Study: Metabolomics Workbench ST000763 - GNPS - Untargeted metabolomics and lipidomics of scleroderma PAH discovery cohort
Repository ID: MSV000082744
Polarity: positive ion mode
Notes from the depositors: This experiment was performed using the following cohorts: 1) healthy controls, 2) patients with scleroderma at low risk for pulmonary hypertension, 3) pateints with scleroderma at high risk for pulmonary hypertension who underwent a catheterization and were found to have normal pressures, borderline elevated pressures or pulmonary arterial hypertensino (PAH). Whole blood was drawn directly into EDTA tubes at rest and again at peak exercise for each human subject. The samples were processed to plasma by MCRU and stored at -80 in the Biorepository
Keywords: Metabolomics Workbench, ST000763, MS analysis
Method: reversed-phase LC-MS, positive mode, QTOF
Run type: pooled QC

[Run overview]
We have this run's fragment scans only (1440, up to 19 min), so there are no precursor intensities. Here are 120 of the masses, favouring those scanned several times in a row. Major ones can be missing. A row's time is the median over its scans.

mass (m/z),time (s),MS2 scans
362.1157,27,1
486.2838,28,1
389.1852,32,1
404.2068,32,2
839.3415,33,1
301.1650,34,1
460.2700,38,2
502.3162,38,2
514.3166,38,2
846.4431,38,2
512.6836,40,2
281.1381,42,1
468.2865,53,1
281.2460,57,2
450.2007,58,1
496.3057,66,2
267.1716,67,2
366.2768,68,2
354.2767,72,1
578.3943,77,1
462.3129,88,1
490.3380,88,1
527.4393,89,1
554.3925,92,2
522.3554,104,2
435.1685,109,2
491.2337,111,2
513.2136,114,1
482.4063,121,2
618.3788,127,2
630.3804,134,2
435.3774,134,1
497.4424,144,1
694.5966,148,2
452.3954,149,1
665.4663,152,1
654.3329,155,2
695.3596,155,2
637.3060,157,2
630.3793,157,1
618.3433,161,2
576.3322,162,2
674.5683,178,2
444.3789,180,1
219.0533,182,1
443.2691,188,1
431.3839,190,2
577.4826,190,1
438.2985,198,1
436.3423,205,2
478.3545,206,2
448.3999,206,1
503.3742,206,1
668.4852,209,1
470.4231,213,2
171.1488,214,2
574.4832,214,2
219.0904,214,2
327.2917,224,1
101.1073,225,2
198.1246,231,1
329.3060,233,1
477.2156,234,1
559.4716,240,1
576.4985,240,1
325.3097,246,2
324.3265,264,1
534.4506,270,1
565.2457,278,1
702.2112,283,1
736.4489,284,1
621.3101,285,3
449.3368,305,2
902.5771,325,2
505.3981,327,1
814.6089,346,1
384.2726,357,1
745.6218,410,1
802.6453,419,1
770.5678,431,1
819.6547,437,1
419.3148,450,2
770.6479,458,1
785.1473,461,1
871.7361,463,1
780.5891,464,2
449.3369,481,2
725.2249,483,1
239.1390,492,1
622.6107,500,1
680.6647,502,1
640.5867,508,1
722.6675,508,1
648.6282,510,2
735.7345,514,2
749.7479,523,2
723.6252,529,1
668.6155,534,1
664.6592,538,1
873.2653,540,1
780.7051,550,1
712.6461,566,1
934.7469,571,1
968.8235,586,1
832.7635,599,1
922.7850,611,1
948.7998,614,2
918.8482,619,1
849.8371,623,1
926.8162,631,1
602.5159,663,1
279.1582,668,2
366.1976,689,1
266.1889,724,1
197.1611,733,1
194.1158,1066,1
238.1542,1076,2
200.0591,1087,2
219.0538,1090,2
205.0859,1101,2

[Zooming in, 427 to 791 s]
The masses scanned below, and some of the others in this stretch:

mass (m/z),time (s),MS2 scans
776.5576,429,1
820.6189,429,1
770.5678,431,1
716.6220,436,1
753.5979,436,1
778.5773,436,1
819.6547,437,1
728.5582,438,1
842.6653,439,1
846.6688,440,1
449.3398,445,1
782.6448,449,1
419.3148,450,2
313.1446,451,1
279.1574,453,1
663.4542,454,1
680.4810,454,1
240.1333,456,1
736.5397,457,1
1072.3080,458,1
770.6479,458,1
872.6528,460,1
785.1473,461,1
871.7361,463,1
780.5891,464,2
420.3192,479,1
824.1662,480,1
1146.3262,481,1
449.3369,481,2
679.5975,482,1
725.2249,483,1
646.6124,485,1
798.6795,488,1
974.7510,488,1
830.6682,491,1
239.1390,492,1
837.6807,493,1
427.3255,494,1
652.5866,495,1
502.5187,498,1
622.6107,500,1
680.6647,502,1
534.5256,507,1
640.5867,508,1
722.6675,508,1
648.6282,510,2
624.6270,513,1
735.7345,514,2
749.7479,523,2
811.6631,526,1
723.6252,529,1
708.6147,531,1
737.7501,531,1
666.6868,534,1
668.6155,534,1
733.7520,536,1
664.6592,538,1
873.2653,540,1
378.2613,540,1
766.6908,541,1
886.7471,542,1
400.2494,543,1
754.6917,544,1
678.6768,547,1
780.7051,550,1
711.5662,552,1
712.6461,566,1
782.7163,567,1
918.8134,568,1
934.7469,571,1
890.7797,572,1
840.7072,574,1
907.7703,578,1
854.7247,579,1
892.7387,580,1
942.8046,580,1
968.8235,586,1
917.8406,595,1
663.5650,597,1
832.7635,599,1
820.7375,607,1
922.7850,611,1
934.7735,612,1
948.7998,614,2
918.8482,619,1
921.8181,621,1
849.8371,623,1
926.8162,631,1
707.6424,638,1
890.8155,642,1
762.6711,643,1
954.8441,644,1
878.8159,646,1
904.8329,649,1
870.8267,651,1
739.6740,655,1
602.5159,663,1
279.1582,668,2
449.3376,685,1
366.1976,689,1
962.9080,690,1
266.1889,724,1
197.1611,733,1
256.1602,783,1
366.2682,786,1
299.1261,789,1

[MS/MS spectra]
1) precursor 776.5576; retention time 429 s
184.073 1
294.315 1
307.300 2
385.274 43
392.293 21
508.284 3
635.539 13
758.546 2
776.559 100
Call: A weak lead: PE O-40:7, C45H78NO7P, [M+H]+.
Annotated peaks: 776.559 = C45H79NO7P+ (precursor); 508.284 = C27H43NO6P+

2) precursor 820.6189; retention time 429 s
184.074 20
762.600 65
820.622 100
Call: Ion formula probably C48H87NO7P+. This scan alone may not settle the call.

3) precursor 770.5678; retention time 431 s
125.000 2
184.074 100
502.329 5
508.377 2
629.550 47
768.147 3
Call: Composition C43H81NO8P+; not identified further.
Annotated peaks: 629.550 = C41H73O4+; 502.329 = C26H49NO6P+; 184.074 = C5H15NO4P+

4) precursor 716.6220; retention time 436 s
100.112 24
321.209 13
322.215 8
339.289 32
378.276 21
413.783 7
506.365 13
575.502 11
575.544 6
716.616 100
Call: Low-mass fragments fit 100.112 C6H14N+. Ranked ion formulas (unconfirmed): C45H82NO5+, score 0.09. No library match.

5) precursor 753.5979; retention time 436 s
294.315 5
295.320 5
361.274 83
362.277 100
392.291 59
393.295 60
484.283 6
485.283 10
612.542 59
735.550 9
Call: Ranked ion formulas (unconfirmed): C43H81N2O8+, score 0.11. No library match.

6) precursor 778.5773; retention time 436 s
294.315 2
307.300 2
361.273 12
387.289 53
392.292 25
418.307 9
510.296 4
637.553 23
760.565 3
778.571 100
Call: A weak lead: PE O-40:6, C45H80NO7P, [M+H]+.
Annotated peaks: 778.571 = C45H81NO7P+ (precursor); 760.565 = C45H79NO6P+; 510.296 = C27H45NO6P+; 418.307 = C22H45NO4P+; 392.292 = C20H43NO4P+; 387.289 = C25H39O3+; 361.273 = C23H37O3+

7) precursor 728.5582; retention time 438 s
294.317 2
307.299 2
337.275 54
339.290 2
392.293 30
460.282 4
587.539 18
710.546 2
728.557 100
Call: A weak lead: PE O-36:3, C41H78NO7P, [M+H]+.
Annotated peaks: 728.557 = C41H79NO7P+ (precursor); 710.546 = C41H77NO6P+; 587.539 = C39H71O3+; 460.282 = C23H43NO6P+; 339.290 = C21H39O3+; 337.275 = C21H37O3+; 307.299 = C21H39O+

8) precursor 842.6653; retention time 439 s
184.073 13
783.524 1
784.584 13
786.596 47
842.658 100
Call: Ion C48H93NO8P+, likely [M+H]+ of C48H92NO8P; structure open. Class: Glycerophospholipids.
Annotated peaks: 842.658 = C48H93NO8P+ (precursor); 786.596 = C44H85NO8P+; 784.584 = C44H83NO8P+; 184.073 = C5H15NO4P+

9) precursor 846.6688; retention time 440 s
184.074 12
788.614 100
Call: Ion formula probably C46H93N3O8P+. This ion alone may not settle the call.
Annotated peaks: 788.614 = C44H87NO8P+; 184.074 = C5H15NO4P+

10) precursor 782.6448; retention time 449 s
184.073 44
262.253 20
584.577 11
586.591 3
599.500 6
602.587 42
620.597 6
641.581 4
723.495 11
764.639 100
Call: Mass differences fit H2O to 764.639, C6H12O6 to 602.587. No formula scored well. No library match.

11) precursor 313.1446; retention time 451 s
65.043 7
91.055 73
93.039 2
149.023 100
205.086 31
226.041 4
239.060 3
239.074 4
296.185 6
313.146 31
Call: [M+H]+ of C19H20O4; probably Benzyl butyl phthalate, CCCCOC(=O)c1ccccc1C(=O)OCc1ccccc1 or a near isomer.
Candidates for C19H20O4 [M+H]+, with the chance of each: Benzyl butyl phthalate, CCCCOC(=O)c1ccccc1C(=O)OCc1ccccc1 (0.45); other (0.55)
Annotated peaks: 313.146 = C19H21O4+ (precursor); 205.086 = C12H13O3+; 149.023 = C8H5O3+; 91.055 = C7H7+

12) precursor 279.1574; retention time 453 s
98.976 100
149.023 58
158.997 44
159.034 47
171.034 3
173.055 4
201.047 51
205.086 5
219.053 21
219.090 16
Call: Reads as calcium adduct ion (CaC10H27N2O4+).

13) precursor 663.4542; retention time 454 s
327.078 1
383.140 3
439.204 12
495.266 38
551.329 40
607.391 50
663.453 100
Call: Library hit: Tris(2,4-di-tert-butylphenyl)phosphate; C42H63O4P; [M+H]+; CC(C)(C)c1ccc(OP(=O)(Oc2ccc(C(C)(C)C)cc2C(C)(C)C)Oc2ccc(C(C)(C)C)cc2C(C)(C)C)c(C(C)(C)C)c1.
Annotated peaks: 663.453 = C42H64O4P+ (precursor); 607.391 = C38H56O4P+; 551.329 = C34H48O4P+; 495.266 = C30H40O4P+; 439.204 = C26H32O4P+; 383.140 = C22H24O4P+

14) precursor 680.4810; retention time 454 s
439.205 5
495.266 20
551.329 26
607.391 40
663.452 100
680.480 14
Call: Appears at about the same time as scan 13, and together they fit one molecule, C42H63O4P, as [M+H]+ there and [M+NH4]+ here. Likely Tris(2,4-di-tert-butylphenyl)phosphate, CC(C)(C)c1ccc(OP(=O)(Oc2ccc(C(C)(C)C)cc2C(C)(C)C)Oc2ccc(C(C)(C)C)cc2C(C)(C)C)c(C(C)(C)C)c1 (C42H63O4P, [M+NH4]+). Class: Organic phosphoric acids and derivatives.
Candidates for C42H63O4P [M+NH4]+, with the chance of each: Tris(2,4-di-tert-butylphenyl)phosphate, CC(C)(C)c1ccc(OP(=O)(Oc2ccc(C(C)(C)C)cc2C(C)(C)C)Oc2ccc(C(C)(C)C)cc2C(C)(C)C)c(C(C)(C)C)c1 (0.73); tris(3,5-ditert-butylphenyl) phosphate, CC(C)(C)c1cc(OP(=O)(Oc2cc(C(C)(C)C)cc(C(C)(C)C)c2)Oc2cc(C(C)(C)C)cc(C(C)(C)C)c2)cc(C(C)(C)C)c1 (0.04); other (0.23)
Annotated peaks: 680.480 = C42H67NO4P+ (precursor); 663.452 = C42H64O4P+; 607.391 = C38H56O4P+; 551.329 = C34H48O4P+; 495.266 = C30H40O4P+; 439.205 = C26H32O4P+

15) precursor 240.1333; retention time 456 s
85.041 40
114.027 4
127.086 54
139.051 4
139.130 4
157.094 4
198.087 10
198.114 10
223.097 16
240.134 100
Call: Ion formula probably C11H18N3O3+.
Annotated peaks: 240.134 = C11H18N3O3+ (precursor); 198.114 = C10H16NO3+; 198.087 = C8H12N3O3+; 139.051 = C6H7N2O2+; 127.086 = C6H11N2O+

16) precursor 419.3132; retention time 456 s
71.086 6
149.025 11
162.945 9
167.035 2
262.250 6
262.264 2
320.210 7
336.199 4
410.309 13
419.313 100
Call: Composition C26H43O4+; not identified further. This scan alone may not settle the call.

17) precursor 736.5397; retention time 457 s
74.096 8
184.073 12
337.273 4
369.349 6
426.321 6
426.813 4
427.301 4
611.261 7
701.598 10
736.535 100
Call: Low-mass fragments fit 74.096 C4H12N+. No formula scored well. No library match.

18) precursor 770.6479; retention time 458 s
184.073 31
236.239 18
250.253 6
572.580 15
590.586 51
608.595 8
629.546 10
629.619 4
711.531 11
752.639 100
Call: Mass differences fit H2O to 752.639, C6H12O6 to 590.586. No formula scored well. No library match.

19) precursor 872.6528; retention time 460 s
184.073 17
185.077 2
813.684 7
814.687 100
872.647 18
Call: Ion formula probably C50H92NNaO7P+. Much of the strong signal is not assigned to this ion.

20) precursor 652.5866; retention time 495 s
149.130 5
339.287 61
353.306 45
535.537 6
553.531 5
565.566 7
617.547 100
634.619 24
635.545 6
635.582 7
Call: DG 18:1_19:1, C40H74O5, [M+NH4]+; diacylglycerol by its class-specific fragments. Chain lengths come from the fragments; sn-positions and double-bond positions are open.
Annotated peaks: 617.547 = C40H73O4+; 353.306 = C22H41O3+

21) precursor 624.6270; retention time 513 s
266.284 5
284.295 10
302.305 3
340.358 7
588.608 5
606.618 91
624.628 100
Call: [M+H]+ of Cer 40:0;O2, C40H81NO3.
Annotated peaks: 624.628 = C40H82NO3+ (precursor); 606.618 = C40H80NO2+; 588.608 = C40H78NO+; 340.358 = C22H46NO+; 284.295 = C18H38NO+; 266.284 = C18H36N+

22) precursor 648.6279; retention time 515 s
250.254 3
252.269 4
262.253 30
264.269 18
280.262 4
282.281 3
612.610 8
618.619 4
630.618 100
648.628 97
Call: Ion C42H82NO3+, likely [M+H]+ of C42H81NO3; structure open. Class: Sphingolipids.
Annotated peaks: 648.628 = C42H82NO3+ (precursor); 630.618 = C42H80NO2+; 612.610 = C42H78NO+; 280.262 = C18H34NO+; 264.269 = C18H34N+; 262.253 = C18H32N+; 252.269 = C17H34N+

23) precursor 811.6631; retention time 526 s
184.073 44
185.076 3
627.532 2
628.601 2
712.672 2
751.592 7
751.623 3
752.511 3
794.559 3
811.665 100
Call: A weak lead: SM 42:3;O2, C47H91N2O6P, [M+H]+.
Annotated peaks: 811.665 = C47H92N2O6P+ (precursor); 751.592 = C44H82NO6P+•; 712.672 = C44H91NO3P+; 184.073 = C5H15NO4P+

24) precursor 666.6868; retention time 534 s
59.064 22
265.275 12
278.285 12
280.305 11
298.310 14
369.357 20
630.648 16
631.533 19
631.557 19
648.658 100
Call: Ranked ion formulas (unconfirmed): C47H88N+, score 0.09. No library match.

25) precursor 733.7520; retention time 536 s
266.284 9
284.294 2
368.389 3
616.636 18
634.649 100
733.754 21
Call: Precursor ion composition C48H97N2O2+; no structure assigned.
Annotated peaks: 733.754 = C48H97N2O2+ (precursor); 634.649 = C42H84NO2+; 616.636 = C42H82NO+; 266.284 = C18H36N+

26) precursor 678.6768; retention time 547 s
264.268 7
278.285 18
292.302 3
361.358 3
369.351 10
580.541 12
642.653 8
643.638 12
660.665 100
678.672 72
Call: Ion C44H88NO3+, likely [M+H]+ of C44H87NO3; structure open.
Annotated peaks: 678.672 = C44H88NO3+ (precursor); 660.665 = C44H86NO2+; 643.638 = C44H83O2+; 642.653 = C44H84NO+; 369.351 = C27H45+; 278.285 = C19H36N+; 264.268 = C18H34N+

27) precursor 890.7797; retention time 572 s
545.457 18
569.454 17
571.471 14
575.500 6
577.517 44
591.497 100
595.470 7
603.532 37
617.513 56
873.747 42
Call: Composition C55H104NO7+; not identified further.
Annotated peaks: 617.513 = C39H69O5+; 603.532 = C39H71O4+; 591.497 = C37H67O5+; 577.517 = C37H69O4+; 545.457 = C35H61O4+

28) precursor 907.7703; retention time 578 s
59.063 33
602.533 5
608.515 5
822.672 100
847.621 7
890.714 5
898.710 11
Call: Ion formula probably C59H103O6+.
Annotated peaks: 822.672 = C53H90O6+•

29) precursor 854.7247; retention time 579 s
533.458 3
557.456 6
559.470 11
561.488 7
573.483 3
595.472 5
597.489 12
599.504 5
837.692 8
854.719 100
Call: Composition C54H96NO6+; not identified further. Class: Glycerolipids.
Annotated peaks: 854.719 = C54H96NO6+ (precursor); 599.504 = C39H67O4+; 597.489 = C39H65O4+; 595.472 = C39H63O4+; 561.488 = C36H65O4+; 559.470 = C36H63O4+; 557.456 = C36H61O4+; 533.458 = C34H61O4+

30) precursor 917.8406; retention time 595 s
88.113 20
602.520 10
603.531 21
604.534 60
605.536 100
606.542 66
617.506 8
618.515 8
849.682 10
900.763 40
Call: Ion formula probably C58H110NO6+. The selected precursor is its M+1 isotope peak.

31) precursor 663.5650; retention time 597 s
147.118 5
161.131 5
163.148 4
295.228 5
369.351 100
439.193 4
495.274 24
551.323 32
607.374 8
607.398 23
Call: Ion formula probably C45H75O3+.
Annotated peaks: 369.351 = C27H45+; 295.228 = C18H31O3+; 147.118 = C11H15+

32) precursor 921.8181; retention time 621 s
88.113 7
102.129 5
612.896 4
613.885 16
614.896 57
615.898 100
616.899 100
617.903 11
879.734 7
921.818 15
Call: Ion formula probably C59H110NaO5+. This ion alone may not settle the call.

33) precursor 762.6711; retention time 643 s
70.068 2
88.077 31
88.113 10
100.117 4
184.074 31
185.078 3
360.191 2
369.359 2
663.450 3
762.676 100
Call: Low-mass fragments fit 88.113 C5H14N+, 88.077 C4H10NO+. No formula scored well. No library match.

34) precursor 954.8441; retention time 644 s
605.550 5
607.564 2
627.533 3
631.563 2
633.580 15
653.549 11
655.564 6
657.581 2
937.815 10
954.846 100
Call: Composition C61H112NO6+; not identified further.
Annotated peaks: 954.846 = C61H112NO6+ (precursor); 657.581 = C43H77O4+; 655.564 = C43H75O4+; 653.549 = C43H73O4+; 633.580 = C41H77O4+; 631.563 = C41H75O4+; 627.533 = C41H71O4+; 607.564 = C39H75O4+; 605.550 = C39H73O4+

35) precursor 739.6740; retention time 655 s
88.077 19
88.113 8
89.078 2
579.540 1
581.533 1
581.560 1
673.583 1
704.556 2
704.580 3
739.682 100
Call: Low-mass fragments fit 88.113 C5H14N+, 88.077 C4H10NO+. No formula scored well. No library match.

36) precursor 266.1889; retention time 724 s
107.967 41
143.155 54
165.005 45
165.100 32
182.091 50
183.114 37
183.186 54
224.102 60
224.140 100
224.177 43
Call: Low-mass fragments fit 143.155 C8H19N2+. No formula scored well. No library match.

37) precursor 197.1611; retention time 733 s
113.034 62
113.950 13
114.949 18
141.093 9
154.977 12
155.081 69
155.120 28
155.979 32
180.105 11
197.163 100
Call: No formula scored well. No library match.

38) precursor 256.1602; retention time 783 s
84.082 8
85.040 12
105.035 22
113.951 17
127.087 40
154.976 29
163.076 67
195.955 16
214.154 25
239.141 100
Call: Low-mass fragments fit 84.082 C5H10N+. No formula scored well. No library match.

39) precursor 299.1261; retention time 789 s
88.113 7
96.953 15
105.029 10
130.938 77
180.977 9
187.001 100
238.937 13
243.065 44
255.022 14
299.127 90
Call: Ion formula probably C12H28O2PS2+. This scan alone may not settle the call.
Annotated peaks: 299.127 = C12H28O2PS2+ (precursor); 243.065 = C8H20O2PS2+; 187.001 = C4H12O2PS2+; 130.938 = H4O2PS2+

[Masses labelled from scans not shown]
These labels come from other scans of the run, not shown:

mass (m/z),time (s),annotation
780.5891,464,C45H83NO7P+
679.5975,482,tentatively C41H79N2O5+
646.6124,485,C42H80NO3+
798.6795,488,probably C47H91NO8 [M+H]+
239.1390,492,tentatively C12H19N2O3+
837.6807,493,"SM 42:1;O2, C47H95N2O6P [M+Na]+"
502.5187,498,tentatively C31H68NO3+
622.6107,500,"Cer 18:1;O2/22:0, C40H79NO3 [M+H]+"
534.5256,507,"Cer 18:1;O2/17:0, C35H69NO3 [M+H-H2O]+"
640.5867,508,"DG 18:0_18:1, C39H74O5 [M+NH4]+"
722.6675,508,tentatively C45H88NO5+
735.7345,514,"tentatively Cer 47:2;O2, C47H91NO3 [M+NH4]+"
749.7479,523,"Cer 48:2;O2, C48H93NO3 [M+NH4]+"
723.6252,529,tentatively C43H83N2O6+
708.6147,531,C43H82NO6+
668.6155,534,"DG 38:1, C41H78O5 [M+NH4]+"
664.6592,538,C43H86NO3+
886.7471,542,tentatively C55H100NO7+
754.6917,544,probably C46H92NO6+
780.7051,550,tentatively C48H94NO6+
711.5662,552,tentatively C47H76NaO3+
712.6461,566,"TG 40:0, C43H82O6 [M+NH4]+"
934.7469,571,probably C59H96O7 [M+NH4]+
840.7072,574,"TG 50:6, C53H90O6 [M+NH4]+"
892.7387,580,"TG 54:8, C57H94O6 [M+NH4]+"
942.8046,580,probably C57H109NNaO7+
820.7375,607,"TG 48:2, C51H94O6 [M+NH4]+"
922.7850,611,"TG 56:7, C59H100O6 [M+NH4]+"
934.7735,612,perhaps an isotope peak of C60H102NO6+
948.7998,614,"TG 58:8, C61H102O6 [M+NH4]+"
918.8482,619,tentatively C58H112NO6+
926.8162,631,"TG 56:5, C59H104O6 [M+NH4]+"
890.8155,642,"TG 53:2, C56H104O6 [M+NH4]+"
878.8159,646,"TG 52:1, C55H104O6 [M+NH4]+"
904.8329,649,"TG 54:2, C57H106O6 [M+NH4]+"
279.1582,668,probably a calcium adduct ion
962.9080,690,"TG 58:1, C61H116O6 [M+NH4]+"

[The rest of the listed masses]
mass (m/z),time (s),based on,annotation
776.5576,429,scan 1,"tentatively PE O-40:7, C45H78NO7P [M+H]+"
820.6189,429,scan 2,tentatively C48H87NO7P+
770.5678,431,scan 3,C43H81NO8P+
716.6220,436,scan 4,unassigned
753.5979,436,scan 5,unassigned
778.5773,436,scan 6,"tentatively PE O-40:6, C45H80NO7P [M+H]+"
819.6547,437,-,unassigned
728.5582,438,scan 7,"tentatively PE O-36:3, C41H78NO7P [M+H]+"
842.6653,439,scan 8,probably C48H92NO8P [M+H]+
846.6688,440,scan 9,tentatively C46H93N3O8P+
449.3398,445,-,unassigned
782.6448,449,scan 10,unassigned
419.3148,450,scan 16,probably C26H43O4+
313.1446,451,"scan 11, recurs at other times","likely Benzyl butyl phthalate or an isomer, C19H20O4 [M+H]+, usually a lab contaminant (perhaps background, or a peak's tail)"
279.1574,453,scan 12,probably a calcium adduct ion
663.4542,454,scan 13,"putatively Tris(2,4-di-tert-butylphenyl)phosphate, C42H63O4P [M+H]+, usually a lab contaminant"
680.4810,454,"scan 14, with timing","probably [M+NH4]+ of the molecule that gives 663.4542 (putatively Tris(2,4-di-tert-butylphenyl)phosphate), usually a lab contaminant"
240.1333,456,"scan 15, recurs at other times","tentatively C11H18N3O3+ (perhaps background, or a peak's tail)"
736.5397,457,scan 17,unassigned
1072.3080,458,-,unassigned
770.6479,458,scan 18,unassigned
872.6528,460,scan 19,tentatively C50H92NNaO7P+ (the spectrum may be mixed)
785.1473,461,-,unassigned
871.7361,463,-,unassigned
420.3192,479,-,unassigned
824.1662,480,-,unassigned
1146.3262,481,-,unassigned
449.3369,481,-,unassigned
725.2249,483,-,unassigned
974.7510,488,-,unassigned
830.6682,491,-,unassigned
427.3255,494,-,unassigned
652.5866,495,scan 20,"DG 18:1_19:1, C40H74O5 [M+NH4]+"
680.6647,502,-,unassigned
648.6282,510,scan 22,probably C42H81NO3 [M+H]+
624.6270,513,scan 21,"Cer 40:0;O2, C40H81NO3 [M+H]+"
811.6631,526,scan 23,"tentatively SM 42:3;O2, C47H91N2O6P [M+H]+"
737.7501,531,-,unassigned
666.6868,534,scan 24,unassigned
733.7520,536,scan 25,C48H97N2O2+
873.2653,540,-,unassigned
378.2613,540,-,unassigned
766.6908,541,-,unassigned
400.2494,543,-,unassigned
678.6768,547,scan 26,probably C44H87NO3 [M+H]+
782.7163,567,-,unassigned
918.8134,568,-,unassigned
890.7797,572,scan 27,C55H104NO7+
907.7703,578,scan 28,tentatively C59H103O6+
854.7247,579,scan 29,C54H96NO6+
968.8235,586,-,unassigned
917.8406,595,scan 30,perhaps an isotope peak of C58H110NO6+
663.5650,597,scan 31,tentatively C45H75O3+
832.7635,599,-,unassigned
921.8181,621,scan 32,tentatively C59H110NaO5+
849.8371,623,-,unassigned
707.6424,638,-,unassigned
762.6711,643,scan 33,unassigned
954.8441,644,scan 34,C61H112NO6+
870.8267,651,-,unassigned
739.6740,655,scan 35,unassigned
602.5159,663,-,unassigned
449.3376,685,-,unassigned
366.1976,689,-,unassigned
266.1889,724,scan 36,unassigned
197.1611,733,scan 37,unassigned
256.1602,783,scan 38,unassigned
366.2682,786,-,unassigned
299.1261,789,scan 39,tentatively C12H28O2PS2+

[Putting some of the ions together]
- At 454 s, 2 masses probably come from one molecule, putatively Tris(2,4-di-tert-butylphenyl)phosphate (C42H63O4P), usually a lab contaminant: 663.4542 [M+H]+ and 680.4810 [M+NH4]+.